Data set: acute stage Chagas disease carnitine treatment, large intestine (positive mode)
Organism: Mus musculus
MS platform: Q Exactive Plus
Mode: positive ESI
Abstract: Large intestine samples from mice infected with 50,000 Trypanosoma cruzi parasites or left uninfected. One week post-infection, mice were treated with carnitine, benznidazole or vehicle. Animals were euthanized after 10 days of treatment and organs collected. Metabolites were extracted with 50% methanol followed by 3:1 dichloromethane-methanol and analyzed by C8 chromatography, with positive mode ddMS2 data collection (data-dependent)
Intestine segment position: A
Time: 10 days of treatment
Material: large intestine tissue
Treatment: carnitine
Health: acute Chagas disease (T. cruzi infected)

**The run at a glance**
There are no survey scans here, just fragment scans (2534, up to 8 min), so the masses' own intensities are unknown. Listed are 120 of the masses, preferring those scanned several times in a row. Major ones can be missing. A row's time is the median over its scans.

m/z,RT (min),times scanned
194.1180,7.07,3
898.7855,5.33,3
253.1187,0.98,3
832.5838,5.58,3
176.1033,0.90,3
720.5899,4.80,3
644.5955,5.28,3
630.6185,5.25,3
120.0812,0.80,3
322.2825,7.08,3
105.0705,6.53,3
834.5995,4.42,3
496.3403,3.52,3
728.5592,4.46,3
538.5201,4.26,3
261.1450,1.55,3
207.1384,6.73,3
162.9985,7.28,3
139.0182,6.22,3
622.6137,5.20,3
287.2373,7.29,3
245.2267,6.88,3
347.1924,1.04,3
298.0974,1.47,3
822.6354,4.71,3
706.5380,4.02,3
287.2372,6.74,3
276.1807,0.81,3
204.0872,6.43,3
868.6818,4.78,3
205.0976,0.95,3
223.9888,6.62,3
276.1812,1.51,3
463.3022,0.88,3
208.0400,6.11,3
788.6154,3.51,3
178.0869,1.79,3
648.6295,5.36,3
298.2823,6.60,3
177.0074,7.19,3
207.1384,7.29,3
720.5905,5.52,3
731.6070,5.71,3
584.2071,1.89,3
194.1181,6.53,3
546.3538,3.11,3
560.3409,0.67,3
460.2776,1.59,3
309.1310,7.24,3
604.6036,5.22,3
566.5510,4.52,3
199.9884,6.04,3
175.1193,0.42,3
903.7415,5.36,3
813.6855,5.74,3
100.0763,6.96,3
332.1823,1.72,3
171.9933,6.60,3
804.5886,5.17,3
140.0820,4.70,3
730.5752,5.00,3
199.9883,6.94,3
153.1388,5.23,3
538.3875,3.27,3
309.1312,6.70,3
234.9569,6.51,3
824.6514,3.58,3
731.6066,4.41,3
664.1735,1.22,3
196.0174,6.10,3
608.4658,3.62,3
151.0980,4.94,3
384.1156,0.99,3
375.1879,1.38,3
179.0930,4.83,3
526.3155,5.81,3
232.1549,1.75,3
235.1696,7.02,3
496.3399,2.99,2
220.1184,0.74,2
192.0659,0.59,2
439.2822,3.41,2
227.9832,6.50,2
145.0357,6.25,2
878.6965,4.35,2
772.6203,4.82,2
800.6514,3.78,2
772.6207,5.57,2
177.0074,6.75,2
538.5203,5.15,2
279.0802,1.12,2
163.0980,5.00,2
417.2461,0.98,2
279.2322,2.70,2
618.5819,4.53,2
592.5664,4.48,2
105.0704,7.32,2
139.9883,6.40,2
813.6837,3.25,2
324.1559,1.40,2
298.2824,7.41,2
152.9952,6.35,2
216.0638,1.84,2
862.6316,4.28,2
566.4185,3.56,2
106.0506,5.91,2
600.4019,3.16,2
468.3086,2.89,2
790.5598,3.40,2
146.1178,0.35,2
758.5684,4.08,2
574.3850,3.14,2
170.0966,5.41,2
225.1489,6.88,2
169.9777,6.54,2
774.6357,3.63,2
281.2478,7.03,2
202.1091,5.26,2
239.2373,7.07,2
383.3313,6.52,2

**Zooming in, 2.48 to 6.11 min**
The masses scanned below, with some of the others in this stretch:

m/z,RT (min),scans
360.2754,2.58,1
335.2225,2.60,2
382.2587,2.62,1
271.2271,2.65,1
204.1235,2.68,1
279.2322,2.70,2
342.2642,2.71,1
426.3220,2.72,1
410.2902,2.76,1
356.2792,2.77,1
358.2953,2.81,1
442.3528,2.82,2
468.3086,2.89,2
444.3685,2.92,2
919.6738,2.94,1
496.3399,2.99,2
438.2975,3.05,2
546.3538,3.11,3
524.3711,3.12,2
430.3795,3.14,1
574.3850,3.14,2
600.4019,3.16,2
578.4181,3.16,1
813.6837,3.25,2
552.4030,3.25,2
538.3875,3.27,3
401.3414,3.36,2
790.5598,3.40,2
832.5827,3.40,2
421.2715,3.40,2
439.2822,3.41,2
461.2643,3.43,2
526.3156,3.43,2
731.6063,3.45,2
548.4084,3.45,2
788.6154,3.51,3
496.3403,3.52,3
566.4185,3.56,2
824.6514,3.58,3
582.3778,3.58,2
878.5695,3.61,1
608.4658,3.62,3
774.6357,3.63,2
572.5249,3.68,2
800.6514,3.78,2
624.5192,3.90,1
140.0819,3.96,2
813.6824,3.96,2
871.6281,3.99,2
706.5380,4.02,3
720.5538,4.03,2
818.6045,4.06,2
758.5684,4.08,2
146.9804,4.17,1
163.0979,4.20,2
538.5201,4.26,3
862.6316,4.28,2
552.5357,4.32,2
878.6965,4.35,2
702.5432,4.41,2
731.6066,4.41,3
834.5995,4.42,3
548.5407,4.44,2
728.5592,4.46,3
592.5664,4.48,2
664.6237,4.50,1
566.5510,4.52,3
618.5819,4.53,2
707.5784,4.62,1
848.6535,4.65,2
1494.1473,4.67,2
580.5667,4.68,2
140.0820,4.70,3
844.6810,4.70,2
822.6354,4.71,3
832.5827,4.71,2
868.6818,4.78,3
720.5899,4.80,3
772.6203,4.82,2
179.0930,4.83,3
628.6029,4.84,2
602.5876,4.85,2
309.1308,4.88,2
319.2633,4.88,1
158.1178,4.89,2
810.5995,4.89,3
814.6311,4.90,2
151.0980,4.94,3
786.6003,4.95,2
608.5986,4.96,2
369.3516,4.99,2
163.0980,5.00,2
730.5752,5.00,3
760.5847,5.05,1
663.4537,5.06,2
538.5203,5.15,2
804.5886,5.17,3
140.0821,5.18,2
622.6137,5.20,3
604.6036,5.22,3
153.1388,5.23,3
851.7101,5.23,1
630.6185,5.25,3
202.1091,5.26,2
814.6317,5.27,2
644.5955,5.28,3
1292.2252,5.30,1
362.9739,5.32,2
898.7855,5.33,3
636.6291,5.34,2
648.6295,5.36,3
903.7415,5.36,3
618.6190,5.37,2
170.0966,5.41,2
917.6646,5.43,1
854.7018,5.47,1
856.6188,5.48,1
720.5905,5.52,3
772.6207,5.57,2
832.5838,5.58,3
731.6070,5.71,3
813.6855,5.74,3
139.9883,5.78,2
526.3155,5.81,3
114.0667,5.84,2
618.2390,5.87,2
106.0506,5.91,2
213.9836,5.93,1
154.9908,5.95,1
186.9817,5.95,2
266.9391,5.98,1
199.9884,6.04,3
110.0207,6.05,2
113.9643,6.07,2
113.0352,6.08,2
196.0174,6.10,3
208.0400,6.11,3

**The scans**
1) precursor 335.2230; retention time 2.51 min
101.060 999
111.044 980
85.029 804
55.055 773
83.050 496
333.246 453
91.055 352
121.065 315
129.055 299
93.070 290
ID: Composition C20H31O4+; not identified further.
Annotated peaks: m/z 129.055 C6H9O3+; m/z 121.065 C8H9O+; m/z 111.044 C6H7O2+; m/z 101.060 C5H9O2+; m/z 93.070 C7H9+; m/z 91.055 C7H7+; m/z 85.029 C4H5O2+; m/z 83.050 C5H7O+; m/z 55.055 C4H7+
Chance of each structure: PGI2, CCCCCC(O)C=CC1C(O)CC2OC(=CCCCC(=O)O)CC21 as [M+H-H2O]+: 25%; 6-keto-PGF1a, CCCCCC(O)C=CC1C(O)CC(O)C1CC(=O)CCCCC(=O)O as [M+H-2H2O]+: 8%; something else: 67%

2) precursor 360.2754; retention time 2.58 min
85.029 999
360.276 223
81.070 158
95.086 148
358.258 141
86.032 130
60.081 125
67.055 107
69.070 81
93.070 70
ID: [M+H]+ of CAR 12:0;O, C19H37NO5 (rule-based lipid annotation). The places of the oxygens and of any double bond are not determined.
Annotated peaks: m/z 360.276 C19H38NO5+ precursor; m/z 95.086 C7H11+; m/z 93.070 C7H9+; m/z 85.029 C4H5O2+; m/z 81.070 C6H9+; m/z 69.070 C5H9+; m/z 67.055 C5H7+; m/z 60.081 C3H10N+

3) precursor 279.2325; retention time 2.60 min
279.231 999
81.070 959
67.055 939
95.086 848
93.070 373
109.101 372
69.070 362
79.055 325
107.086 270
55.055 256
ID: Composition C18H31O2+; not identified further. Likely class: Fatty Acyls.
Annotated peaks: m/z 279.231 C18H31O2+ precursor; m/z 109.101 C8H13+; m/z 107.086 C8H11+; m/z 95.086 C7H11+; m/z 93.070 C7H9+; m/z 81.070 C6H9+; m/z 79.055 C6H7+; m/z 69.070 C5H9+; m/z 67.055 C5H7+; m/z 55.055 C4H7+

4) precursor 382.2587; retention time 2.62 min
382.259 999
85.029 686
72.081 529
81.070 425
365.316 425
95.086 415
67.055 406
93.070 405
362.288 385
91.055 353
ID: Comes out with scan 2, and the two masses fit one molecule, C19H37NO5, as [M+H]+ there and [M+Na]+ here. Without that clue: acylcarnitine; CAR 14:3;O; C21H35NO5; [M+H]+. The places of the oxygens and of any double bond are not determined.
Annotated peaks: m/z 382.259 C21H36NO5+ precursor; m/z 95.086 C7H11+; m/z 93.070 C7H9+; m/z 91.055 C7H7+; m/z 85.029 C4H5O2+; m/z 81.070 C6H9+; m/z 72.081 C4H10N+; m/z 67.055 C5H7+

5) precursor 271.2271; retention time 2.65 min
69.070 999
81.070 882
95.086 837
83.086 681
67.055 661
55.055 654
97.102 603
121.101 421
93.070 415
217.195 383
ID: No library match. No confident formula. Precursor loses 3 H2O to 217.195. Small ions: 97.102 C7H13+, 95.086 C7H11+, 83.086 C6H11+, 81.070 C6H9+, 69.070 C5H9+, 67.055 C5H7+, 55.055 C4H7+.

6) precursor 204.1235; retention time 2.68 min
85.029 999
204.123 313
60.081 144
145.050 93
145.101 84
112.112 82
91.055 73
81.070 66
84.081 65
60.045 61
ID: Composition C9H18NO4+; not identified further.
Annotated peaks: m/z 204.123 C9H18NO4+ precursor; m/z 145.050 C6H9O4+ loss of C3H9N; m/z 112.112 C7H14N+ loss of C2H4O4; m/z 91.055 C7H7+; m/z 85.029 C4H5O2+; m/z 84.081 C5H10N+; m/z 81.070 C6H9+; m/z 60.081 C3H10N+; m/z 60.045 C2H6NO+

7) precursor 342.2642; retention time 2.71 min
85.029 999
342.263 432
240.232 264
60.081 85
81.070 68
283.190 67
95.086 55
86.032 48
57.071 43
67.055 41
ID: Fragments are those of a acylcarnitine. Mass fits CAR 12:1, C19H35NO4, as [M+H]+. Double-bond position and branching are not determined.
Annotated peaks: m/z 342.263 C19H36NO4+ precursor; m/z 283.190 C16H27O4+ loss of C3H9N; m/z 240.232 C15H30NO+; m/z 95.086 C7H11+; m/z 85.029 C4H5O2+; m/z 81.070 C6H9+; m/z 67.055 C5H7+; m/z 60.081 C3H10N+; m/z 57.071 C4H9+

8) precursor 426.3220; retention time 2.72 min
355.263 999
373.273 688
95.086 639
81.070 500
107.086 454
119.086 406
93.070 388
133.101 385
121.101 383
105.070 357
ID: Composition C24H44NO5+; not identified further. Likely class: Steroids and steroid derivatives. This scan alone may not settle the call.
Annotated peaks: m/z 373.273 C24H37O3+ loss of 2 H2O + NH3; m/z 355.263 C24H35O2+; m/z 133.101 C10H13+; m/z 121.101 C9H13+; m/z 119.086 C9H11+; m/z 107.086 C8H11+; m/z 105.070 C8H9+; m/z 95.086 C7H11+; m/z 93.070 C7H9+; m/z 81.070 C6H9+

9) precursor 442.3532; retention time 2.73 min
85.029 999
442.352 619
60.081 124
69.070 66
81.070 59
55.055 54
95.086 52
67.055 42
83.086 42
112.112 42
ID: acylcarnitine; CAR 18:1;O; C25H47NO5; [M+H]+. Only the carbons, unsaturation and extra oxygens of the chain are known.
Annotated peaks: m/z 442.352 C25H48NO5+ precursor; m/z 112.112 C7H14N+; m/z 95.086 C7H11+; m/z 85.029 C4H5O2+; m/z 83.086 C6H11+; m/z 81.070 C6H9+; m/z 69.070 C5H9+; m/z 67.055 C5H7+; m/z 60.081 C3H10N+; m/z 55.055 C4H7+

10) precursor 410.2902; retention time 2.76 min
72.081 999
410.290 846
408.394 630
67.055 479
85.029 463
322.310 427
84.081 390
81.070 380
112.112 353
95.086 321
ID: [M+H]+ of CAR 16:3;O, C23H39NO5 (rule-based lipid annotation). Only the carbons, unsaturation and extra oxygens of the chain are known.
Annotated peaks: m/z 410.290 C23H40NO5+ precursor; m/z 322.310 C21H40NO+ loss of C2O4; m/z 112.112 C7H14N+; m/z 95.086 C7H11+; m/z 85.029 C4H5O2+; m/z 84.081 C5H10N+; m/z 81.070 C6H9+; m/z 72.081 C4H10N+; m/z 67.055 C5H7+

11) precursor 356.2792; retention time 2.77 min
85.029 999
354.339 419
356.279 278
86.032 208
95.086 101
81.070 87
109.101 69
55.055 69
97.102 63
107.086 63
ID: Lipid: CAR 13:1 (C20H37NO4, [M+H]+). Double-bond position and branching are not determined.
Annotated peaks: m/z 356.279 C20H38NO4+ precursor; m/z 109.101 C8H13+; m/z 107.086 C8H11+; m/z 97.102 C7H13+; m/z 95.086 C7H11+; m/z 85.029 C4H5O2+; m/z 81.070 C6H9+; m/z 55.055 C4H7+

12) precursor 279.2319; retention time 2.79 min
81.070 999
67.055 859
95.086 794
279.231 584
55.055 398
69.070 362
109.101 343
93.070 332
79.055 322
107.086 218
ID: Composition C18H31O2+; not identified further. Likely class: Fatty Acyls.
Annotated peaks: m/z 279.231 C18H31O2+ precursor; m/z 109.101 C8H13+; m/z 107.086 C8H11+; m/z 95.086 C7H11+; m/z 93.070 C7H9+; m/z 81.070 C6H9+; m/z 79.055 C6H7+; m/z 69.070 C5H9+; m/z 67.055 C5H7+; m/z 55.055 C4H7+

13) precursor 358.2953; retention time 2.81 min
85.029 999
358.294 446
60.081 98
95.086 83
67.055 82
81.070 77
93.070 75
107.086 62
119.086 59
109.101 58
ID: CAR 13:0, C20H39NO4, [M+H]+; acylcarnitine by its class-specific fragments. The spectrum gives chain length, not branching or attachment site.
Annotated peaks: m/z 358.294 C20H40NO4+ precursor; m/z 119.086 C9H11+; m/z 109.101 C8H13+; m/z 107.086 C8H11+; m/z 95.086 C7H11+; m/z 93.070 C7H9+; m/z 85.029 C4H5O2+; m/z 81.070 C6H9+; m/z 67.055 C5H7+; m/z 60.081 C3H10N+

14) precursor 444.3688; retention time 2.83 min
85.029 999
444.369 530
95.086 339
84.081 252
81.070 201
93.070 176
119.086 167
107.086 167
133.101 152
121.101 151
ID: Level 3: CAR 18:0;O | C25H49NO5 | [M+H]+.
Annotated peaks: m/z 444.369 C25H50NO5+ precursor; m/z 133.101 C10H13+; m/z 121.101 C9H13+; m/z 119.086 C9H11+; m/z 107.086 C8H11+; m/z 95.086 C7H11+; m/z 93.070 C7H9+; m/z 85.029 C4H5O2+; m/z 84.081 C5H10N+; m/z 81.070 C6H9+

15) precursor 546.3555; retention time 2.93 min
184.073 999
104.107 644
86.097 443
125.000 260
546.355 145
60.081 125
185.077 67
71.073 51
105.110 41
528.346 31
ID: lysophosphatidylcholine; LPC 20:3; C28H52NO7P; [M+H]+.
Annotated peaks: m/z 546.355 C28H53NO7P+ precursor; m/z 184.073 C5H15NO4P+; m/z 125.000 C2H6O4P+; m/z 104.107 C5H14NO+; m/z 86.097 C5H12N+; m/z 60.081 C3H10N+

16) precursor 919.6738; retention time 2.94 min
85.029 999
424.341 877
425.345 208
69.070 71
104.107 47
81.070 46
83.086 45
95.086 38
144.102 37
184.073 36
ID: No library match. No confident formula. Small ions: 85.029 C4H5O2+, 69.070 C5H9+.

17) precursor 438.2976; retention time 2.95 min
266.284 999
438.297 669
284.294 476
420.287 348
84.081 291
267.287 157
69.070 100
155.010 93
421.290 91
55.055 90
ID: C21H44NO6P, [M+H]+: LPE O-16:1 or an isomer (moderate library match). Compound class: ether lysophosphatidylethanolamine.
Annotated peaks: m/z 438.297 C21H45NO6P+ precursor; m/z 420.287 C21H43NO5P+ loss of H2O; m/z 284.294 C18H38NO+; m/z 266.284 C18H36N+; m/z 155.010 C3H8O5P+; m/z 84.081 C5H10N+

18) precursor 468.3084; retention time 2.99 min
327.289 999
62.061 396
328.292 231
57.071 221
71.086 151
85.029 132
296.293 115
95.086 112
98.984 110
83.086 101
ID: Level 3: LPE 17:0 | C22H46NO7P | [M+H]+. Branching and the place of the chain on the backbone are not determined.
Annotated peaks: m/z 327.289 C20H39O3+; m/z 98.984 H4O4P+; m/z 95.086 C7H11+; m/z 85.029 C4H5O2+; m/z 83.086 C6H11+; m/z 71.086 C5H11+; m/z 62.061 C2H8NO+; m/z 57.071 C4H9+

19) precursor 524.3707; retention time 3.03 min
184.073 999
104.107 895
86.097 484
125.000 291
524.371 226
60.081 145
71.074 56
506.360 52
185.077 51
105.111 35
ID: Fragments are those of a lysophosphatidylcholine. Mass fits LPC 18:0, C26H54NO7P, as [M+H]+.
Annotated peaks: m/z 524.371 C26H55NO7P+ precursor; m/z 506.360 C26H53NO6P+ loss of H2O; m/z 184.073 C5H15NO4P+; m/z 125.000 C2H6O4P+; m/z 104.107 C5H14NO+; m/z 86.097 C5H12N+; m/z 60.081 C3H10N+

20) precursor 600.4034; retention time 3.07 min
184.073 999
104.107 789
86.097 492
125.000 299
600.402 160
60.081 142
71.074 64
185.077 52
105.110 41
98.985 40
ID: Fragments are those of a lysophosphatidylcholine. Mass fits LPC 24:4, C32H58NO7P, as [M+H]+.
Annotated peaks: m/z 600.402 C32H59NO7P+ precursor; m/z 184.073 C5H15NO4P+; m/z 125.000 C2H6O4P+; m/z 104.107 C5H14NO+; m/z 98.985 H4O4P+; m/z 86.097 C5H12N+; m/z 60.081 C3H10N+

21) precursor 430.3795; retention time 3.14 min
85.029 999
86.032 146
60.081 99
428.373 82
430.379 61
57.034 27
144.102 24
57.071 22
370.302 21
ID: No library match. No confident formula. Small ions: 85.029 C4H5O2+, 60.081 C3H10N+. Possible markers: 85.029 (the acylcarnitine marker).

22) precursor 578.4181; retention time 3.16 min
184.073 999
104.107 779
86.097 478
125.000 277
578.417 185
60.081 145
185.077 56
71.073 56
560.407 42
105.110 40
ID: Level 3: LPC 22:1 | C30H60NO7P | [M+H]+. The chain is known only by its carbons and double bonds.
Annotated peaks: m/z 578.417 C30H61NO7P+ precursor; m/z 560.407 C30H59NO6P+ loss of H2O; m/z 184.073 C5H15NO4P+; m/z 125.000 C2H6O4P+; m/z 104.107 C5H14NO+; m/z 86.097 C5H12N+; m/z 60.081 C3H10N+

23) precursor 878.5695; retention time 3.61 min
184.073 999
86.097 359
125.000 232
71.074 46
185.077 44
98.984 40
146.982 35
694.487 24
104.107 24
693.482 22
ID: Probably PC 44:12, C52H80NO8P, as [M+H]+.
Annotated peaks: m/z 184.073 C5H15NO4P+; m/z 125.000 C2H6O4P+; m/z 98.984 H4O4P+; m/z 86.097 C5H12N+

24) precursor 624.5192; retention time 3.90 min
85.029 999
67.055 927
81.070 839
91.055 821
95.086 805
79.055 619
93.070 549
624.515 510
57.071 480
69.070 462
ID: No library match. Ranked ion formulas (unconfirmed): C37H70NO6+ 0.81. If C37H70NO6+: assigned product ions: 95.086 C7H11+, 93.070 C7H9+, 91.055 C7H7+, 85.029 C4H5O2+, 81.070 C6H9+, 79.055 C6H7+, 69.070 C5H9+, 67.055 C5H7+, 57.071 C4H9+.

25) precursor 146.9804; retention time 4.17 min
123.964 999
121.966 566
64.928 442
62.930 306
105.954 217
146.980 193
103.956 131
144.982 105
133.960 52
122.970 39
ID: Reads as inorganic or metal-containing ion.

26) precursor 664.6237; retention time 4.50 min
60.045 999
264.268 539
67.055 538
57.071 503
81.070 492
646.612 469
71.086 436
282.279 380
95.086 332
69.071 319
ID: Probably Cer 42:2;O3, C42H81NO4, as [M+H]+.
Annotated peaks: m/z 646.612 C42H80NO3+ loss of H2O; m/z 282.279 C18H36NO+; m/z 264.268 C18H34N+; m/z 95.086 C7H11+; m/z 81.070 C6H9+; m/z 71.086 C5H11+; m/z 69.071 C5H9+; m/z 67.055 C5H7+; m/z 60.045 C2H6NO+; m/z 57.071 C4H9+

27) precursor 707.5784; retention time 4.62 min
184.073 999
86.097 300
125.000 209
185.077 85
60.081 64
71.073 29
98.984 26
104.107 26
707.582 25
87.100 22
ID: Probably PC O-31:0, C39H80NO7P, as [M+H]+. What was isolated is the M+1 isotope of that ion.

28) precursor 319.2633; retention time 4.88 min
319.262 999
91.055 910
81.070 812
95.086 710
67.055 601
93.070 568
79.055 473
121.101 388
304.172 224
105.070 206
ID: Tentatively the lipid FA 20:3;O methyl ester (C21H36O3, [M+H-H2O]+).
Annotated peaks: m/z 319.262 C21H35O2+ precursor; m/z 121.101 C9H13+; m/z 105.070 C8H9+; m/z 95.086 C7H11+; m/z 93.070 C7H9+; m/z 91.055 C7H7+; m/z 81.070 C6H9+; m/z 79.055 C6H7+; m/z 67.055 C5H7+

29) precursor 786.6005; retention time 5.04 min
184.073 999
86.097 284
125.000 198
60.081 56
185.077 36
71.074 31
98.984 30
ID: Lipid: PC 36:2 (C44H84NO8P, [M+H]+).
Annotated peaks: m/z 184.073 C5H15NO4P+; m/z 125.000 C2H6O4P+; m/z 86.097 C5H12N+; m/z 60.081 C3H10N+

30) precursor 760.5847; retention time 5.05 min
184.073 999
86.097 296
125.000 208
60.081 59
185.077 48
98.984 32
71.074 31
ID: Lipid: PC 34:1 (C42H82NO8P, [M+H]+).
Annotated peaks: m/z 184.073 C5H15NO4P+; m/z 125.000 C2H6O4P+; m/z 86.097 C5H12N+; m/z 60.081 C3H10N+

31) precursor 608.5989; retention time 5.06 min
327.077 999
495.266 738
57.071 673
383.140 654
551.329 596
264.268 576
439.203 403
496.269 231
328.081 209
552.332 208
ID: ceramide; Cer 18:1;O2/21:0; C39H77NO3; [M+H]+.
Annotated peaks: m/z 264.268 C18H34N+; m/z 57.071 C4H9+

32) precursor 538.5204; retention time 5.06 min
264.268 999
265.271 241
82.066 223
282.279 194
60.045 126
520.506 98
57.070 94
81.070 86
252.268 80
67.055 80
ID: Fragments are those of a ceramide. Mass fits Cer 18:1;O2/16:0, C34H67NO3, as [M+H]+. Double-bond positions are not determined.
Annotated peaks: m/z 282.279 C18H36NO+; m/z 264.268 C18H34N+; m/z 252.268 C17H34N+; m/z 82.066 C5H8N+; m/z 81.070 C6H9+; m/z 67.055 C5H7+; m/z 60.045 C2H6NO+; m/z 57.070 C4H9+

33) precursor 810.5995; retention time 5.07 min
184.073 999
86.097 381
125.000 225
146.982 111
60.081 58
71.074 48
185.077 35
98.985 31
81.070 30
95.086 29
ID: Ion C46H85NO8P+, likely [M+H]+ of C46H84NO8P; structure open. Likely class: Glycerophospholipids.
Annotated peaks: m/z 184.073 C5H15NO4P+; m/z 125.000 C2H6O4P+; m/z 86.097 C5H12N+; m/z 60.081 C3H10N+

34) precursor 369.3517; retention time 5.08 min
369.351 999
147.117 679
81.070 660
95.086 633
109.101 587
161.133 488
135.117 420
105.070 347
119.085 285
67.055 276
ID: Composition C27H45+; not identified further. Likely class: Steroids and steroid derivatives.
Annotated peaks: m/z 369.351 C27H45+ precursor; m/z 161.133 C12H17+; m/z 147.117 C11H15+; m/z 135.117 C10H15+; m/z 119.085 C9H11+; m/z 109.101 C8H13+; m/z 105.070 C8H9+; m/z 95.086 C7H11+; m/z 81.070 C6H9+; m/z 67.055 C5H7+

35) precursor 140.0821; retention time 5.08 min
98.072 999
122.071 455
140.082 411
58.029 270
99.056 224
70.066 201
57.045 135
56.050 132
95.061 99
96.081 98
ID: Ion C6H10N3O+, likely [M+H]+ of C6H9N3O; structure open.
Annotated peaks: m/z 140.082 C6H10N3O+ precursor; m/z 122.071 C6H8N3+ loss of H2O; m/z 99.056 C4H7N2O+ loss of C2H3N; m/z 98.072 C4H8N3+ loss of C2H2O; m/z 95.061 C5H7N2+ loss of CH3NO; m/z 70.066 C4H8N+ loss of C2H2N2O; m/z 58.029 C2H4NO+ loss of C4H6N2; m/z 57.045 C2H5N2+ loss of C4H5NO; m/z 56.050 C3H6N+ loss of C3H4N2O

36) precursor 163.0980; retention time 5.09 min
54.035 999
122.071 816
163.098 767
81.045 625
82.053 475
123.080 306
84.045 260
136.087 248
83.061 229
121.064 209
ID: Composition C8H11N4+; not identified further.
Annotated peaks: m/z 163.098 C8H11N4+ precursor; m/z 136.087 C7H10N3+ loss of HCN; m/z 123.080 C6H9N3+•; m/z 122.071 C6H8N3+ loss of C2H3N; m/z 121.064 C6H7N3+•; m/z 83.061 C4H7N2+ loss of C4H4N2; m/z 81.045 C4H5N2+ loss of C4H6N2; m/z 54.035 C3H4N+

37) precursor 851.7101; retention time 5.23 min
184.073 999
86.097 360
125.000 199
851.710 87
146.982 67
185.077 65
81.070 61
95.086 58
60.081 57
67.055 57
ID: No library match. No confident formula. Small ions: 95.086 C7H11+, 86.097 C5H12N+, 81.070 C6H9+, 67.055 C5H7+, 60.081 C3H10N+.

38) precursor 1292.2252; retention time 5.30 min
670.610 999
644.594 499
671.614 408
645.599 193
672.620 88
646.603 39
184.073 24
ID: Ion formula probably C84H159N2O6+. Another ion of the same compound would help confirm this. Much of the strong signal is not assigned to this ion.

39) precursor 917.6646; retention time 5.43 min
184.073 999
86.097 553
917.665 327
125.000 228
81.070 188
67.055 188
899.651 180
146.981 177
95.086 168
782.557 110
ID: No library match. No confident formula. Small ions: 95.086 C7H11+, 86.097 C5H12N+, 81.070 C6H9+, 67.055 C5H7+.

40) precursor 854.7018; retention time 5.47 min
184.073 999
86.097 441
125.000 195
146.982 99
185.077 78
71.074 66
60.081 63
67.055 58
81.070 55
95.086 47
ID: Ion C50H97NO7P+, likely [M+H]+ of C50H96NO7P; structure open.
Annotated peaks: m/z 184.073 C5H15NO4P+; m/z 125.000 C2H6O4P+; m/z 95.086 C7H11+; m/z 86.097 C5H12N+; m/z 81.070 C6H9+; m/z 67.055 C5H7+; m/z 60.081 C3H10N+

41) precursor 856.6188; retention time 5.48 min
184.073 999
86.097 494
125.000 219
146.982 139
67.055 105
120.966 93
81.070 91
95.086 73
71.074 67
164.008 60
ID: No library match. No confident formula. Small ions: 95.086 C7H11+, 86.097 C5H12N+, 81.070 C6H9+, 67.055 C5H7+.

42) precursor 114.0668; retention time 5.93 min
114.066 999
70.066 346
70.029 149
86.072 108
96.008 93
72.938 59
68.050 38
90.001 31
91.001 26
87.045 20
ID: Composition C4H8N3O+; not identified further.

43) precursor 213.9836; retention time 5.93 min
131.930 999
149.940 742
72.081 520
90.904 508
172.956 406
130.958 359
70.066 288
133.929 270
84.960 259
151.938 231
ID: Reads as inorganic or metal-containing ion. This scan alone may not settle the call.

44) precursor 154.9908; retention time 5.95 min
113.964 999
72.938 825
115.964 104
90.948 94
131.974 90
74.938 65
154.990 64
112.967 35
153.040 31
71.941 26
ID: Reads as inorganic or metal-containing ion.

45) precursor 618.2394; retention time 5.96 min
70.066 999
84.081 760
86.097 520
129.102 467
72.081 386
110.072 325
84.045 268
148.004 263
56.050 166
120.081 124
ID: Ion C26H45NNaO10S2+, likely [M+Na]+ of C26H45NO10S2; structure open. This scan alone may not settle the call.
Annotated peaks: m/z 120.081 C8H10N+; m/z 86.097 C5H12N+; m/z 84.081 C5H10N+; m/z 84.045 C4H6NO+; m/z 72.081 C4H10N+; m/z 70.066 C4H8N+; m/z 56.050 C3H6N+
Chance of each structure for C26H45NO10S2 [M+Na]+: 3-Sulfocholyltaurine, CC(CCC(=O)NCCS(=O)(=O)O)C1CCC2C3C(O)CC4CC(OS(=O)(=O)O)CCC4(C)C3CC(O)C12C: 10%; CC(CCC(=O)NCCS(=O)(=O)O)C1CCC2C3C(OS(=O)(=O)O)CC4CC(O)CCC4(C)C3CC(O)C12C: 6%; CC(CCC(=O)NCCS(=O)(=O)O)C1CCC2C3C(OS(=O)(=O)O)C(O)C4CC(O)CCC4(C)C3CCC12C: 5%; something else: 79%

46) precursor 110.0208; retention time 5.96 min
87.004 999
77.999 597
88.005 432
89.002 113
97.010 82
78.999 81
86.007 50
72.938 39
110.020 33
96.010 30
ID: Reads as inorganic or metal-containing ion. This scan alone may not settle the call.

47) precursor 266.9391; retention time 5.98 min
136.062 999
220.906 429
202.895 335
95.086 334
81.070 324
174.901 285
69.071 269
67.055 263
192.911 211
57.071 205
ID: Reads as inorganic or metal-containing ion. This scan alone may not settle the call.

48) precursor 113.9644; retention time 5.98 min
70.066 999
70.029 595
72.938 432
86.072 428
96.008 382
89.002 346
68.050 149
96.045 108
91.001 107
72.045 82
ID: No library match. No confident formula.

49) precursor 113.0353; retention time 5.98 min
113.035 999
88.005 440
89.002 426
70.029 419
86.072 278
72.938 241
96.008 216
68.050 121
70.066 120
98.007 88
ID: Composition C4H5N2O2+; not identified further.

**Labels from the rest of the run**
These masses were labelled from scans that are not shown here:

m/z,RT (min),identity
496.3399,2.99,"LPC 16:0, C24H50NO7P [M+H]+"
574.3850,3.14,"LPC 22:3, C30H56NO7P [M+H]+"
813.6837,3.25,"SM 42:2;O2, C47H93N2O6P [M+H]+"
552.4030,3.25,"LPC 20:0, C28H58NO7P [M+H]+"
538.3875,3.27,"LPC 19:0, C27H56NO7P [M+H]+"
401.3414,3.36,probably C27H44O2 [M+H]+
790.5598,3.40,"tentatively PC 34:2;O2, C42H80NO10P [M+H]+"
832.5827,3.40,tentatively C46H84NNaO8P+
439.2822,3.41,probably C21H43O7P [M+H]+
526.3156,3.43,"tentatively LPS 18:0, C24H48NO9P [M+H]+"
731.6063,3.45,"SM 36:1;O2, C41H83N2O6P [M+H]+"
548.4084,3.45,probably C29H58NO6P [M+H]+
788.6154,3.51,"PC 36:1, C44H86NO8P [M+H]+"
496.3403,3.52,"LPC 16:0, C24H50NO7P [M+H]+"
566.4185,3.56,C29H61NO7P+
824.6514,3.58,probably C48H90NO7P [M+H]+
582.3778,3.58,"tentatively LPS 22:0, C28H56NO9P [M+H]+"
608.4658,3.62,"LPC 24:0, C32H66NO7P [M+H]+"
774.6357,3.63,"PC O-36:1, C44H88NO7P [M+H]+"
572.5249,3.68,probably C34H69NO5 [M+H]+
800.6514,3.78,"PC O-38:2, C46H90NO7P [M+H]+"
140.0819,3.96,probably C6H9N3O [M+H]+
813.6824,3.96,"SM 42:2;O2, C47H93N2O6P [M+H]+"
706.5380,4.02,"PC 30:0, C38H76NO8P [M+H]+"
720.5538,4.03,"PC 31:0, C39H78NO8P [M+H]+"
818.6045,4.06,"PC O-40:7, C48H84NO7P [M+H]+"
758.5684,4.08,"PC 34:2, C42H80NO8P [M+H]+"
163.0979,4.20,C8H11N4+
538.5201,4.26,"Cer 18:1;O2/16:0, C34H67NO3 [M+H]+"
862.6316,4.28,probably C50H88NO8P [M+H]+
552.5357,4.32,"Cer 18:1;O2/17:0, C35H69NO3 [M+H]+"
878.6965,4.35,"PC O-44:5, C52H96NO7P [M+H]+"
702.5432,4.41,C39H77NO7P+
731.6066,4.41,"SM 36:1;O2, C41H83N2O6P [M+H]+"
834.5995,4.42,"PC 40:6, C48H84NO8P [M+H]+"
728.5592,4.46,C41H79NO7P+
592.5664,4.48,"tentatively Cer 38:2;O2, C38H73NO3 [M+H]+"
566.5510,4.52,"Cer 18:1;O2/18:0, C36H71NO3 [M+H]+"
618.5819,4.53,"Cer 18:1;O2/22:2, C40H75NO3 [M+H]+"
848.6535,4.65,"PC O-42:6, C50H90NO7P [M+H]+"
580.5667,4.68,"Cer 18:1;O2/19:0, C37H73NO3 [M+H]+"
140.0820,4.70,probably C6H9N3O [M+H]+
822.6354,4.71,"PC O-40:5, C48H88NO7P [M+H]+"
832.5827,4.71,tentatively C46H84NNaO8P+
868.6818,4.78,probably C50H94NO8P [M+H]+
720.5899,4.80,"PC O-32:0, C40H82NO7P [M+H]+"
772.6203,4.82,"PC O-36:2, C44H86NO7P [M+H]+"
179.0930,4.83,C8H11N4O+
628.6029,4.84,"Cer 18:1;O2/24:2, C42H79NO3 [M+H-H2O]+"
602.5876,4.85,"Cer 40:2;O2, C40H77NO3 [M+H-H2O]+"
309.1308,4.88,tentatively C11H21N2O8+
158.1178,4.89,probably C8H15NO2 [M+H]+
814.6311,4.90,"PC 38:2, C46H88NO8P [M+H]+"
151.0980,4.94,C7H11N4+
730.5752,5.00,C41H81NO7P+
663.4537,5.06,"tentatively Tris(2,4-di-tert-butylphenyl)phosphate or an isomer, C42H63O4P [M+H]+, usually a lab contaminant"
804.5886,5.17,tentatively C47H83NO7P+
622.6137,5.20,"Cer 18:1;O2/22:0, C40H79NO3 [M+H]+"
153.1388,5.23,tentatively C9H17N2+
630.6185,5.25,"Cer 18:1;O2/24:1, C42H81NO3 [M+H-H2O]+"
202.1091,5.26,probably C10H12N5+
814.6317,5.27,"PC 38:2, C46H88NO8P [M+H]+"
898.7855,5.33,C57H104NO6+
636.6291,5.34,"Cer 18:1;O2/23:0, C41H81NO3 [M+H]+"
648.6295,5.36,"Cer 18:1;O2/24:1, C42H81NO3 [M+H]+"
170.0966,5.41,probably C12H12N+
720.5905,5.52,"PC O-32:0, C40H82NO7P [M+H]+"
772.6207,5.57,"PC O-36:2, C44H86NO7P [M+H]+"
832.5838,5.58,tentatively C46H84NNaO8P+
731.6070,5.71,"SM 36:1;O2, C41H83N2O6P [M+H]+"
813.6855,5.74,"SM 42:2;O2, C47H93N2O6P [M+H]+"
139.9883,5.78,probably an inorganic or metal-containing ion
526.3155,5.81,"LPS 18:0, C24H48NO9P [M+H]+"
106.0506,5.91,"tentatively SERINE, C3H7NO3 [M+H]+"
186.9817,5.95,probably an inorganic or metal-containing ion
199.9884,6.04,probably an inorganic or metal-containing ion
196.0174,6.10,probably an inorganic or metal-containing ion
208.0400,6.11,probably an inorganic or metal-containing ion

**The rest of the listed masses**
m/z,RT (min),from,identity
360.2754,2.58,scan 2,"CAR 12:0;O, C19H37NO5 [M+H]+"
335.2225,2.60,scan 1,C20H31O4+
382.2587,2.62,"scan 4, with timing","CAR 14:3;O, C21H35NO5 [M+H]+, though it may just be [M+Na]+ of the molecule that gives 360.2754 (CAR 12:0;O)"
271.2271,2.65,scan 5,no label
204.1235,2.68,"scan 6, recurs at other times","C9H18NO4+ (perhaps background, or a peak's tail)"
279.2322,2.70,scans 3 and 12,C18H31O2+
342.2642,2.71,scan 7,"CAR 12:1, C19H35NO4 [M+H]+"
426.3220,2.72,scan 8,probably C24H44NO5+
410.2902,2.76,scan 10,"CAR 16:3;O, C23H39NO5 [M+H]+"
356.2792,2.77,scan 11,"CAR 13:1, C20H37NO4 [M+H]+"
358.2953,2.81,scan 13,"CAR 13:0, C20H39NO4 [M+H]+"
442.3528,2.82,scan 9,"CAR 18:1;O, C25H47NO5 [M+H]+"
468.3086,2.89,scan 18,"LPE 17:0, C22H46NO7P [M+H]+"
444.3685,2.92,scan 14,"CAR 18:0;O, C25H49NO5 [M+H]+"
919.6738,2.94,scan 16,no label
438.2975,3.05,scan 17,"tentatively LPE O-16:1 or an isomer, C21H44NO6P [M+H]+"
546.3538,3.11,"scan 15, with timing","LPC 20:3, C28H52NO7P [M+H]+, though it may just be [M+Na]+ of the molecule that gives 524.3711 (LPC 18:0)"
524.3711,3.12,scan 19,"LPC 18:0, C26H54NO7P [M+H]+"
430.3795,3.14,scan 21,no label
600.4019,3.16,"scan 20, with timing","LPC 24:4, C32H58NO7P [M+H]+, though it may just be [M+Na]+ of the molecule that gives 578.4181 (LPC 22:1)"
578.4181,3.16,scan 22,"LPC 22:1, C30H60NO7P [M+H]+"
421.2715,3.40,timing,probably [M+H-H2O]+ of the molecule that gives 439.2822 (C21H43O7P)
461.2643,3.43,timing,probably [M+Na]+ of the molecule that gives 439.2822 (C21H43O7P)
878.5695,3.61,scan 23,"likely PC 44:12, C52H80NO8P [M+H]+"
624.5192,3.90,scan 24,no label
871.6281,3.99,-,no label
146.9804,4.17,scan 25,probably an inorganic or metal-containing ion
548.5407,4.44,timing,probably [M+H-H2O]+ of the molecule that gives 566.5510 (Cer 18:1;O2/18:0)
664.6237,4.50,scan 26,"likely Cer 42:2;O3, C42H81NO4 [M+H]+"
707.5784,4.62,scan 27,perhaps an isotope peak of C39H81NO7P+
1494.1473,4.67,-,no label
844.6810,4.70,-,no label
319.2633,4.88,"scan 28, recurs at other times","tentatively FA 20:3;O methyl ester, C21H36O3 [M+H-H2O]+ (perhaps background, or a peak's tail)"
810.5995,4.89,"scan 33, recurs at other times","probably C46H84NO8P [M+H]+ (perhaps background, or a peak's tail)"
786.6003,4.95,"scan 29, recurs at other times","PC 36:2, C44H84NO8P [M+H]+ (perhaps background, or a peak's tail)"
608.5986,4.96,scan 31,"Cer 18:1;O2/21:0, C39H77NO3 [M+H]+"
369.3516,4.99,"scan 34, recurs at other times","C27H45+ (perhaps background, or a peak's tail)"
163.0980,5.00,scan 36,C8H11N4+
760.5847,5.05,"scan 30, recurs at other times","PC 34:1, C42H82NO8P [M+H]+ (perhaps background, or a peak's tail)"
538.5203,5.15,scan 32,"Cer 18:1;O2/16:0, C34H67NO3 [M+H]+"
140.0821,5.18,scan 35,probably C6H9N3O [M+H]+
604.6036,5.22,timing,probably [M+H-H2O]+ of the molecule that gives 622.6137 (Cer 18:1;O2/22:0)
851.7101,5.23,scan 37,no label
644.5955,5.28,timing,probably [M+Na]+ of the molecule that gives 622.6137 (Cer 18:1;O2/22:0)
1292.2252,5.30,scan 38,tentatively C84H159N2O6+ (the spectrum may be mixed)
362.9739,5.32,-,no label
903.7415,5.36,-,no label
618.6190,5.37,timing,probably [M+H-H2O]+ of the molecule that gives 636.6291 (Cer 18:1;O2/23:0)
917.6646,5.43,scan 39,no label
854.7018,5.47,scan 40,probably C50H96NO7P [M+H]+
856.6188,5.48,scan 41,no label
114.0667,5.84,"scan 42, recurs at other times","probably C4H8N3O+ (perhaps background, or a peak's tail)"
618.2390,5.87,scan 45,probably C26H45NO10S2 [M+Na]+
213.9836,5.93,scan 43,probably an inorganic or metal-containing ion
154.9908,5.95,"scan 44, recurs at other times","probably an inorganic or metal-containing ion (perhaps background, or a peak's tail)"
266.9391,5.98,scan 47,probably an inorganic or metal-containing ion
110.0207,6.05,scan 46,probably an inorganic or metal-containing ion
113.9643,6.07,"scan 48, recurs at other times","no label (perhaps background, or a peak's tail)"
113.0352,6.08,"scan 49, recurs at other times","probably C4H5N2O2+ (perhaps background, or a peak's tail)"

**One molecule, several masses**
- At 3.41 min, 3 masses probably come from one molecule, C21H43O7P: 439.2822 [M+H]+, 461.2643 [M+Na]+ and 421.2715 [M+H-H2O]+.
- At 4.52 min, 2 masses probably come from one molecule, Cer 18:1;O2/18:0 (C36H71NO3): 566.5510 [M+H]+ and 548.5407 [M+H-H2O]+.
- At 5.20 min, 3 masses probably come from one molecule, Cer 18:1;O2/22:0 (C40H79NO3): 622.6137 [M+H]+, 644.5955 [M+Na]+ and 604.6036 [M+H-H2O]+.
- At 5.34 min, 2 masses probably come from one molecule, Cer 18:1;O2/23:0 (C41H81NO3): 636.6291 [M+H]+ and 618.6190 [M+H-H2O]+.